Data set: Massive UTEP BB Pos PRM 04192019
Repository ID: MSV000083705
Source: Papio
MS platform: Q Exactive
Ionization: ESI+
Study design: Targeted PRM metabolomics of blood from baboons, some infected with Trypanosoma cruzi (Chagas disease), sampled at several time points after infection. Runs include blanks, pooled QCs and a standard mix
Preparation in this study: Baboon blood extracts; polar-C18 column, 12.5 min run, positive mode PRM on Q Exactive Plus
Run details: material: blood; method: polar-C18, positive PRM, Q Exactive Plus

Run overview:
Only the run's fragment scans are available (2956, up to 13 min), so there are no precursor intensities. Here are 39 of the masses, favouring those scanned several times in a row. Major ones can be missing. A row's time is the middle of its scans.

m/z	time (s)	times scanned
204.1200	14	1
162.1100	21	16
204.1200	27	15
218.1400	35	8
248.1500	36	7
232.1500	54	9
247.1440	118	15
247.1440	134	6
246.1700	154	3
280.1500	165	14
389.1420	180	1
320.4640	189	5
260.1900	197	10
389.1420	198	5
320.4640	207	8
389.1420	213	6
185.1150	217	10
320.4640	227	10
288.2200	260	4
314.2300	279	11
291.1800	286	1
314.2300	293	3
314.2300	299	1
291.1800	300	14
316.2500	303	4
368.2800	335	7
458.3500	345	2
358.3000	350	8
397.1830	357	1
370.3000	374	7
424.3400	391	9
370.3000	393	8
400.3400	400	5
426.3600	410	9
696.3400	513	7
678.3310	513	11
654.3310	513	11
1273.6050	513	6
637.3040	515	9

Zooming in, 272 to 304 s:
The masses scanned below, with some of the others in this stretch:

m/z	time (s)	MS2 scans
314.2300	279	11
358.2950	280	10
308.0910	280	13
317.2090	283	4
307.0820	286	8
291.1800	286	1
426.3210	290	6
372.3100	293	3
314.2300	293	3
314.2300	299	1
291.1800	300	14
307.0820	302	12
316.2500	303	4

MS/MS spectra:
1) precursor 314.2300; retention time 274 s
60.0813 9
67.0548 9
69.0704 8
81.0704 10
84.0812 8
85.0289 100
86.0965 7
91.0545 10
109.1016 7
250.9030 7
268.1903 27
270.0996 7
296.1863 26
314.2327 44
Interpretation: Tentative composition C17H32NO4+. Confidence 0.76.
Peak formulas, by exact mass:
  m/z 314.2327 precursor
  m/z 268.1903 C15H26NO3+ (loss of C2H6O)
  m/z 109.1016 C8H13+
  m/z 91.0545 C7H7+
  m/z 86.0965 C5H12N+
  m/z 85.0289 C4H5O2+
  m/z 84.0812 C5H10N+
  m/z 81.0704 C6H9+
  m/z 69.0704 C5H9+
  m/z 67.0548 C5H7+
  m/z 60.0813 C3H10N+

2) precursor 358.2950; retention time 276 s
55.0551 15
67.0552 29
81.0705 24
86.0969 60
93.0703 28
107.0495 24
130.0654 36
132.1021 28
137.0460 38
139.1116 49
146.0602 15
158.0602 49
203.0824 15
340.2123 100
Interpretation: Tentative composition C20H40NO4+. A better scan would help confirm this. Confidence 0.85.
Peak formulas, by exact mass:
  m/z 139.1116 C9H15O+
  m/z 132.1021 C6H14NO2+
  m/z 130.0654 C9H8N+
  m/z 107.0495 C7H7O+
  m/z 93.0703 C7H9+
  m/z 86.0969 C5H12N+
  m/z 81.0705 C6H9+
  m/z 67.0552 C5H7+
  m/z 55.0551 C4H7+

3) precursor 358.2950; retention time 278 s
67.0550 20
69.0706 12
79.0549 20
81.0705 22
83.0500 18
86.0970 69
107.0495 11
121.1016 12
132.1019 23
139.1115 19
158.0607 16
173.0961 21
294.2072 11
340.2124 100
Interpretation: Tentative composition C20H40NO4+. A better scan would help confirm this. Confidence 0.89.
Peak formulas, by exact mass:
  m/z 173.0961 C12H13O+
  m/z 139.1115 C9H15O+
  m/z 132.1019 C6H14NO2+
  m/z 121.1016 C9H13+
  m/z 107.0495 C7H7O+
  m/z 86.0970 C5H12N+
  m/z 83.0500 C5H7O+
  m/z 81.0705 C6H9+
  m/z 79.0549 C6H7+
  m/z 69.0706 C5H9+
  m/z 67.0550 C5H7+

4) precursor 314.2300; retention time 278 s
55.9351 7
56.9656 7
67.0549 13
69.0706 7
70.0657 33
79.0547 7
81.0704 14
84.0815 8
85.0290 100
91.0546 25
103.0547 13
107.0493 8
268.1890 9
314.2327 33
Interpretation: Tentative composition C17H32NO4+. Confidence 0.74.
Peak formulas, by exact mass:
  m/z 314.2327 precursor
  m/z 268.1890 C15H26NO3+ (loss of C2H6O)
  m/z 107.0493 C7H7O+
  m/z 103.0547 C8H7+
  m/z 91.0546 C7H7+
  m/z 85.0290 C4H5O2+
  m/z 84.0815 C5H10N+
  m/z 81.0704 C6H9+
  m/z 79.0547 C6H7+
  m/z 70.0657 C4H8N+
  m/z 69.0706 C5H9+
  m/z 67.0549 C5H7+

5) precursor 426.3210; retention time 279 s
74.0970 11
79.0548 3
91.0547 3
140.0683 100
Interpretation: Tentative composition C24H44NO5+. A better scan would help confirm this. Much of the strong signal is not assigned to this ion.

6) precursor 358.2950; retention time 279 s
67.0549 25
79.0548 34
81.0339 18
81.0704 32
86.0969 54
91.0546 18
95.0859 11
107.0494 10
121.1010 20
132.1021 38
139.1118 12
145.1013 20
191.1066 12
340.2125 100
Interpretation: Tentative composition C20H40NO4+. A better scan would help confirm this. Confidence 0.88.
Peak formulas, by exact mass:
  m/z 191.1066 C12H15O2+
  m/z 145.1013 C11H13+
  m/z 139.1118 C9H15O+
  m/z 132.1021 C6H14NO2+
  m/z 121.1010 C9H13+
  m/z 107.0494 C7H7O+
  m/z 95.0859 C7H11+
  m/z 91.0546 C7H7+
  m/z 86.0969 C5H12N+
  m/z 81.0704 C6H9+
  m/z 81.0339 C5H5O+
  m/z 79.0548 C6H7+
  m/z 67.0549 C5H7+

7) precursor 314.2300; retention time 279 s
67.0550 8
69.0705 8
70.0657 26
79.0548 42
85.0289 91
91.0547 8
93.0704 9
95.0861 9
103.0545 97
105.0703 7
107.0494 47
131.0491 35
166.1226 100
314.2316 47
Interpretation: Tentative composition C17H32NO4+. A better scan would help confirm this. Confidence 0.79.
Peak formulas, by exact mass:
  m/z 314.2316 precursor
  m/z 166.1226 C10H16NO+
  m/z 131.0491 C9H7O+
  m/z 107.0494 C7H7O+
  m/z 105.0703 C8H9+
  m/z 103.0545 C8H7+
  m/z 95.0861 C7H11+
  m/z 93.0704 C7H9+
  m/z 91.0547 C7H7+
  m/z 85.0289 C4H5O2+
  m/z 79.0548 C6H7+
  m/z 70.0657 C4H8N+
  m/z 69.0705 C5H9+
  m/z 67.0550 C5H7+

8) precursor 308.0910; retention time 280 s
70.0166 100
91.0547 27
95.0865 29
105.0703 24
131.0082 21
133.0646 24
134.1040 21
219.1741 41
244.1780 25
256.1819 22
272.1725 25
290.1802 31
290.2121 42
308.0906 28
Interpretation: Low-mass fragments fit 105.0703 C8H9+, 95.0865 C7H11+, 91.0547 C7H7+.

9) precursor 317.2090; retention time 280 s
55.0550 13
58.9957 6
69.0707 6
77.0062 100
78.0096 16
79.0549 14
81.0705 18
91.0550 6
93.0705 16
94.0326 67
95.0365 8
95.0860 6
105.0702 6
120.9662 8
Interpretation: Tentative composition C20H29O3+. A better scan would help confirm this. Much of the strong signal is not assigned to this ion.

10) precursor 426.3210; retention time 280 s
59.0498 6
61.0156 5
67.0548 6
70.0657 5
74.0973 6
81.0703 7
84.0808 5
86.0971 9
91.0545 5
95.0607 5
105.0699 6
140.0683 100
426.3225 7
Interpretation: Tentative composition C24H44NO5+. A better scan would help confirm this. Much of the strong signal is not assigned to this ion.

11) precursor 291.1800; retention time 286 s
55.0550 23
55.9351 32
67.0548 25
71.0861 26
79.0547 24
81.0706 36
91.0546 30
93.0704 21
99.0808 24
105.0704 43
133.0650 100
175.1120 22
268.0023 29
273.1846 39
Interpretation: C14H27O6+; most likely C14H26O6 as [M+H]+. No structure assigned. A better scan would help confirm this. Confidence 0.93.
Structure candidates for C14H26O6 [M+H]+, most likely first:
  6-[2-(2-butoxyethoxy)ethoxy]-6-oxohexanoic acid, CCCCOCCOCCOC(=O)CCCCC(=O)O, p=42%
  other, p=58%
Peak formulas, by exact mass:
  m/z 175.1120 C12H15O+
  m/z 133.0650 C9H9O+
  m/z 105.0704 C8H9+
  m/z 99.0808 C6H11O+
  m/z 93.0704 C7H9+
  m/z 91.0546 C7H7+
  m/z 81.0706 C6H9+
  m/z 79.0547 C6H7+
  m/z 71.0861 C5H11+
  m/z 67.0548 C5H7+
  m/z 55.0550 C4H7+

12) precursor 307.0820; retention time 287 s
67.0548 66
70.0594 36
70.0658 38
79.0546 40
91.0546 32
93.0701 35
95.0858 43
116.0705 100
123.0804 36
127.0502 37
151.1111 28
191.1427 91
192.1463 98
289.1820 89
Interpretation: Tentative composition C16H11N4O3+. This spectrum alone may not be enough to confirm it.

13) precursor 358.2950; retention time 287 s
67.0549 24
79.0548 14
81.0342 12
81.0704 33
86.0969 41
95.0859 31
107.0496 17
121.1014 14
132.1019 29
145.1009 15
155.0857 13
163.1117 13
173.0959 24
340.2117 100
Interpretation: Ion formula C20H40NO4+; adduct and structure open. A better scan would help confirm this. Confidence 0.92.
Peak formulas, by exact mass:
  m/z 173.0959 C12H13O+
  m/z 163.1117 C11H15O+
  m/z 155.0857 C12H11+
  m/z 145.1009 C11H13+
  m/z 132.1019 C6H14NO2+
  m/z 121.1014 C9H13+
  m/z 107.0496 C7H7O+
  m/z 95.0859 C7H11+
  m/z 86.0969 C5H12N+
  m/z 81.0704 C6H9+
  m/z 81.0342 C5H5O+
  m/z 79.0548 C6H7+
  m/z 67.0549 C5H7+

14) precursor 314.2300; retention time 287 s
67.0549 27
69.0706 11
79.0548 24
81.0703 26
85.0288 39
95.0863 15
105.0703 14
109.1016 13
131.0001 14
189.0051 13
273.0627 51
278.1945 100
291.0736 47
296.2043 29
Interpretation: Tentative composition C17H32NO4+. A better scan would help confirm this. Much of the strong signal is not assigned to this ion.

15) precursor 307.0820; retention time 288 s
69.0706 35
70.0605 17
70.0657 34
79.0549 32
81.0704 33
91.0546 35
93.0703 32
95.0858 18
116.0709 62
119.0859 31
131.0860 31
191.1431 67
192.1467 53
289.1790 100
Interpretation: Low-mass fragments fit 131.0860 C10H11+, 119.0859 C9H11+, 116.0709 C5H10NO2+, 95.0858 C7H11+, 93.0703 C7H9+, 91.0546 C7H7+, 81.0704 C6H9+, 79.0549 C6H7+, 70.0657 C4H8N+, 69.0706 C5H9+.

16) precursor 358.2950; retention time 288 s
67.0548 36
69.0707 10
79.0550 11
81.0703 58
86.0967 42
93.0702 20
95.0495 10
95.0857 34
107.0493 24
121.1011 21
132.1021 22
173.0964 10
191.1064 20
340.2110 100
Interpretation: Ion formula C20H40NO4+; adduct and structure open. A better scan would help confirm this. Confidence 0.92.
Peak formulas, by exact mass:
  m/z 191.1064 C12H15O2+
  m/z 173.0964 C12H13O+
  m/z 132.1021 C6H14NO2+
  m/z 121.1011 C9H13+
  m/z 107.0493 C7H7O+
  m/z 95.0857 C7H11+
  m/z 95.0495 C6H7O+
  m/z 93.0702 C7H9+
  m/z 86.0967 C5H12N+
  m/z 81.0703 C6H9+
  m/z 79.0550 C6H7+
  m/z 69.0707 C5H9+
  m/z 67.0548 C5H7+

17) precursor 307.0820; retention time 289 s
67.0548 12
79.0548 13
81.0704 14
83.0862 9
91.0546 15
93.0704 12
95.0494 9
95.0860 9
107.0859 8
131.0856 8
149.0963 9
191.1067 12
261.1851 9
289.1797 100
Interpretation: Low-mass fragments fit 107.0859 C8H11+, 95.0860 C7H11+, 93.0704 C7H9+, 91.0546 C7H7+, 83.0862 C6H11+, 81.0704 C6H9+, 79.0548 C6H7+, 67.0548 C5H7+.

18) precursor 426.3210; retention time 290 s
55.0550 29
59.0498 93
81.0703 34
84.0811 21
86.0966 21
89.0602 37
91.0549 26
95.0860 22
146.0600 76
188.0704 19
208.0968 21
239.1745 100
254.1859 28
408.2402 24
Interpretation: Tentative composition C24H44NO5+. A better scan would help confirm this. Confidence 0.83.
Structure candidates for C24H40O5 [M+NH4]+, most likely first:
  Muricholic acid, CC(CCC(=O)O)C1CCC2C3C(O)C(O)C4CC(O)CCC4(C)C3CCC12C, p=10%
  other, p=90%
Peak formulas, by exact mass:
  m/z 208.0968 C11H14NO3+
  m/z 188.0704 C11H10NO2+
  m/z 146.0600 C9H8NO+
  m/z 95.0860 C7H11+
  m/z 91.0549 C7H7+
  m/z 86.0966 C5H12N+
  m/z 84.0811 C5H10N+
  m/z 81.0703 C6H9+
  m/z 59.0498 C3H7O+
  m/z 55.0550 C4H7+

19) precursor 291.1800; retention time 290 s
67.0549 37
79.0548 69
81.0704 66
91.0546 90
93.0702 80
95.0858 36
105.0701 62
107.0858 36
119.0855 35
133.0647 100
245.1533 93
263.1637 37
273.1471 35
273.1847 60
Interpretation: C14H27O6+; most likely C14H26O6 as [M+H]+. No structure assigned. A better scan would help confirm this. Confidence 0.92.
Structure candidates for C14H26O6 [M+H]+, most likely first:
  6-[2-(2-butoxyethoxy)ethoxy]-6-oxohexanoic acid, CCCCOCCOCCOC(=O)CCCCC(=O)O, p=42%
  other, p=58%
Peak formulas, by exact mass:
  m/z 133.0647 C9H9O+
  m/z 119.0855 C9H11+
  m/z 107.0858 C8H11+
  m/z 105.0701 C8H9+
  m/z 95.0858 C7H11+
  m/z 93.0702 C7H9+
  m/z 91.0546 C7H7+
  m/z 81.0704 C6H9+
  m/z 79.0548 C6H7+
  m/z 67.0549 C5H7+

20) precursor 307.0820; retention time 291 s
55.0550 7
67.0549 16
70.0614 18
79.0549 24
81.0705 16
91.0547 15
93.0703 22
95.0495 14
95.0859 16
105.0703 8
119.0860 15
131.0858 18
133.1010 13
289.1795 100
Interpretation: Tentative composition C15H15O7+. This spectrum alone may not be enough to confirm it. Confidence 0.56.
Peak formulas, by exact mass:
  m/z 131.0858 C10H11+
  m/z 119.0860 C9H11+
  m/z 105.0703 C8H9+
  m/z 95.0859 C7H11+
  m/z 95.0495 C6H7O+
  m/z 93.0703 C7H9+
  m/z 91.0547 C7H7+
  m/z 81.0705 C6H9+
  m/z 79.0549 C6H7+
  m/z 67.0549 C5H7+
  m/z 55.0550 C4H7+

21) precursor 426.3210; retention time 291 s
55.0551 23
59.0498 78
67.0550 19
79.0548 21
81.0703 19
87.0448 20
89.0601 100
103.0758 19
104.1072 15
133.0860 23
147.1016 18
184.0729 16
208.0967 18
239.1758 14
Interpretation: Tentative composition C24H44NO5+. Confidence 0.69.
Peak formulas, by exact mass:
  m/z 208.0967 C11H14NO3+
  m/z 147.1016 C7H15O3+
  m/z 104.1072 C5H14NO+
  m/z 103.0758 C5H11O2+
  m/z 87.0448 C4H7O2+
  m/z 81.0703 C6H9+
  m/z 79.0548 C6H7+
  m/z 67.0550 C5H7+
  m/z 59.0498 C3H7O+
  m/z 55.0551 C4H7+

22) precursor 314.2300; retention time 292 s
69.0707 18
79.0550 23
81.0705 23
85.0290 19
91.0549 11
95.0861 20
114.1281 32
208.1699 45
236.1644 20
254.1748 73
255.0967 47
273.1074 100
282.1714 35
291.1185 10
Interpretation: Low-mass fragments fit 114.1281 C7H16N+, 95.0861 C7H11+, 91.0549 C7H7+, 85.0290 C4H5O2+, 81.0705 C6H9+, 79.0550 C6H7+, 69.0707 C5H9+.

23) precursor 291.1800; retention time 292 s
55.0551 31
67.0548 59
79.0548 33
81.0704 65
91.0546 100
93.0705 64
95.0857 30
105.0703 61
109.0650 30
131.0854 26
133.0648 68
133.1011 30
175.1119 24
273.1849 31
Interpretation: Tentative composition C14H27O6+. Confidence 0.58.
Peak formulas, by exact mass:
  m/z 175.1119 C12H15O+
  m/z 133.1011 C10H13+
  m/z 133.0648 C9H9O+
  m/z 131.0854 C10H11+
  m/z 109.0650 C7H9O+
  m/z 105.0703 C8H9+
  m/z 95.0857 C7H11+
  m/z 93.0705 C7H9+
  m/z 91.0546 C7H7+
  m/z 81.0704 C6H9+
  m/z 79.0548 C6H7+
  m/z 67.0548 C5H7+
  m/z 55.0551 C4H7+

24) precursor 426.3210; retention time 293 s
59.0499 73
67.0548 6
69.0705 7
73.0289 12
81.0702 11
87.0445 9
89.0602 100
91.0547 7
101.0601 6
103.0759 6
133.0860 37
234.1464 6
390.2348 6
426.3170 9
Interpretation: Tentative composition C24H44NO5+. Confidence 0.69.
Peak formulas, by exact mass:
  m/z 103.0759 C5H11O2+
  m/z 101.0601 C5H9O2+
  m/z 91.0547 C7H7+
  m/z 87.0445 C4H7O2+
  m/z 81.0702 C6H9+
  m/z 73.0289 C3H5O2+
  m/z 69.0705 C5H9+
  m/z 67.0548 C5H7+
  m/z 59.0499 C3H7O+

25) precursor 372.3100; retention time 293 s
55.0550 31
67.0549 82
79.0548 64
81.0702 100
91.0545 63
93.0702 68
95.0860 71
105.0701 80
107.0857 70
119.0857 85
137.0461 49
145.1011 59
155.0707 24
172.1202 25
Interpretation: Tentative composition C21H42NO4+. Confidence 0.87.
Peak formulas, by exact mass:
  m/z 155.0707 C8H11O3+
  m/z 145.1011 C11H13+
  m/z 119.0857 C9H11+
  m/z 107.0857 C8H11+
  m/z 105.0701 C8H9+
  m/z 95.0860 C7H11+
  m/z 93.0702 C7H9+
  m/z 91.0545 C7H7+
  m/z 81.0702 C6H9+
  m/z 79.0548 C6H7+
  m/z 67.0549 C5H7+
  m/z 55.0550 C4H7+

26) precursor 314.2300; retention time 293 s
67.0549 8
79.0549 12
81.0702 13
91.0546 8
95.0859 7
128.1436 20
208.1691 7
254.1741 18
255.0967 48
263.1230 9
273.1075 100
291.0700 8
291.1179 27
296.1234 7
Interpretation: Tentative composition C17H32NO4+. A better scan would help confirm this. Much of the strong signal is not assigned to this ion.

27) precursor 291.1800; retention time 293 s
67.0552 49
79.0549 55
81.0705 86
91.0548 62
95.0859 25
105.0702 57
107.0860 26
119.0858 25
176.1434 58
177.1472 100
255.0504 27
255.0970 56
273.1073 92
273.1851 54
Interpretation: C14H27O6+; most likely C14H26O6 as [M+H]+. No structure assigned. A better scan would help confirm this. Confidence 0.93.
Structure candidates for C14H26O6 [M+H]+, most likely first:
  6-[2-(2-butoxyethoxy)ethoxy]-6-oxohexanoic acid, CCCCOCCOCCOC(=O)CCCCC(=O)O, p=42%
  other, p=58%
Peak formulas, by exact mass:
  m/z 119.0858 C9H11+
  m/z 107.0860 C8H11+
  m/z 105.0702 C8H9+
  m/z 95.0859 C7H11+
  m/z 91.0548 C7H7+
  m/z 81.0705 C6H9+
  m/z 79.0549 C6H7+
  m/z 67.0552 C5H7+

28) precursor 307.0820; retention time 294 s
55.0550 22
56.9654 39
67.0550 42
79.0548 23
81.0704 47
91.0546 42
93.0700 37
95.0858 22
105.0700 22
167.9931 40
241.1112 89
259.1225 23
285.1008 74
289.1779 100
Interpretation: Tentative composition C15H15O7+. This spectrum alone may not be enough to confirm it.

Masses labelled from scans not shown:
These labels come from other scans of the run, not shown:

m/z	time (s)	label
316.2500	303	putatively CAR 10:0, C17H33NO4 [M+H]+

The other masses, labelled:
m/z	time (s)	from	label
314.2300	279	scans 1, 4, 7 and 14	tentatively C17H32NO4+
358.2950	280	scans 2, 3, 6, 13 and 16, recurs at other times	tentatively C20H40NO4+ (perhaps background, or a peak's tail)
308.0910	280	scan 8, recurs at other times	no label (perhaps background, or a peak's tail)
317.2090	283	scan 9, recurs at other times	tentatively C20H29O3+ (the spectrum may be mixed) (perhaps background, or a peak's tail)
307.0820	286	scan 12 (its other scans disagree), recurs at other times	tentatively C16H11N4O3+ (perhaps background, or a peak's tail)
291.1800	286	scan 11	probably C14H26O6 [M+H]+
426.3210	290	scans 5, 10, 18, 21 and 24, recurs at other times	tentatively C24H44NO5+ (the spectrum may be mixed) (perhaps background, or a peak's tail)
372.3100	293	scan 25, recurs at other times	tentatively C21H42NO4+ (perhaps background, or a peak's tail)
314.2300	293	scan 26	tentatively C17H32NO4+ (the spectrum may be mixed)
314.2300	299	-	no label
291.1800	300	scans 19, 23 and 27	probably C14H26O6 [M+H]+
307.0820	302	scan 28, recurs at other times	tentatively C15H15O7+ (perhaps background, or a peak's tail)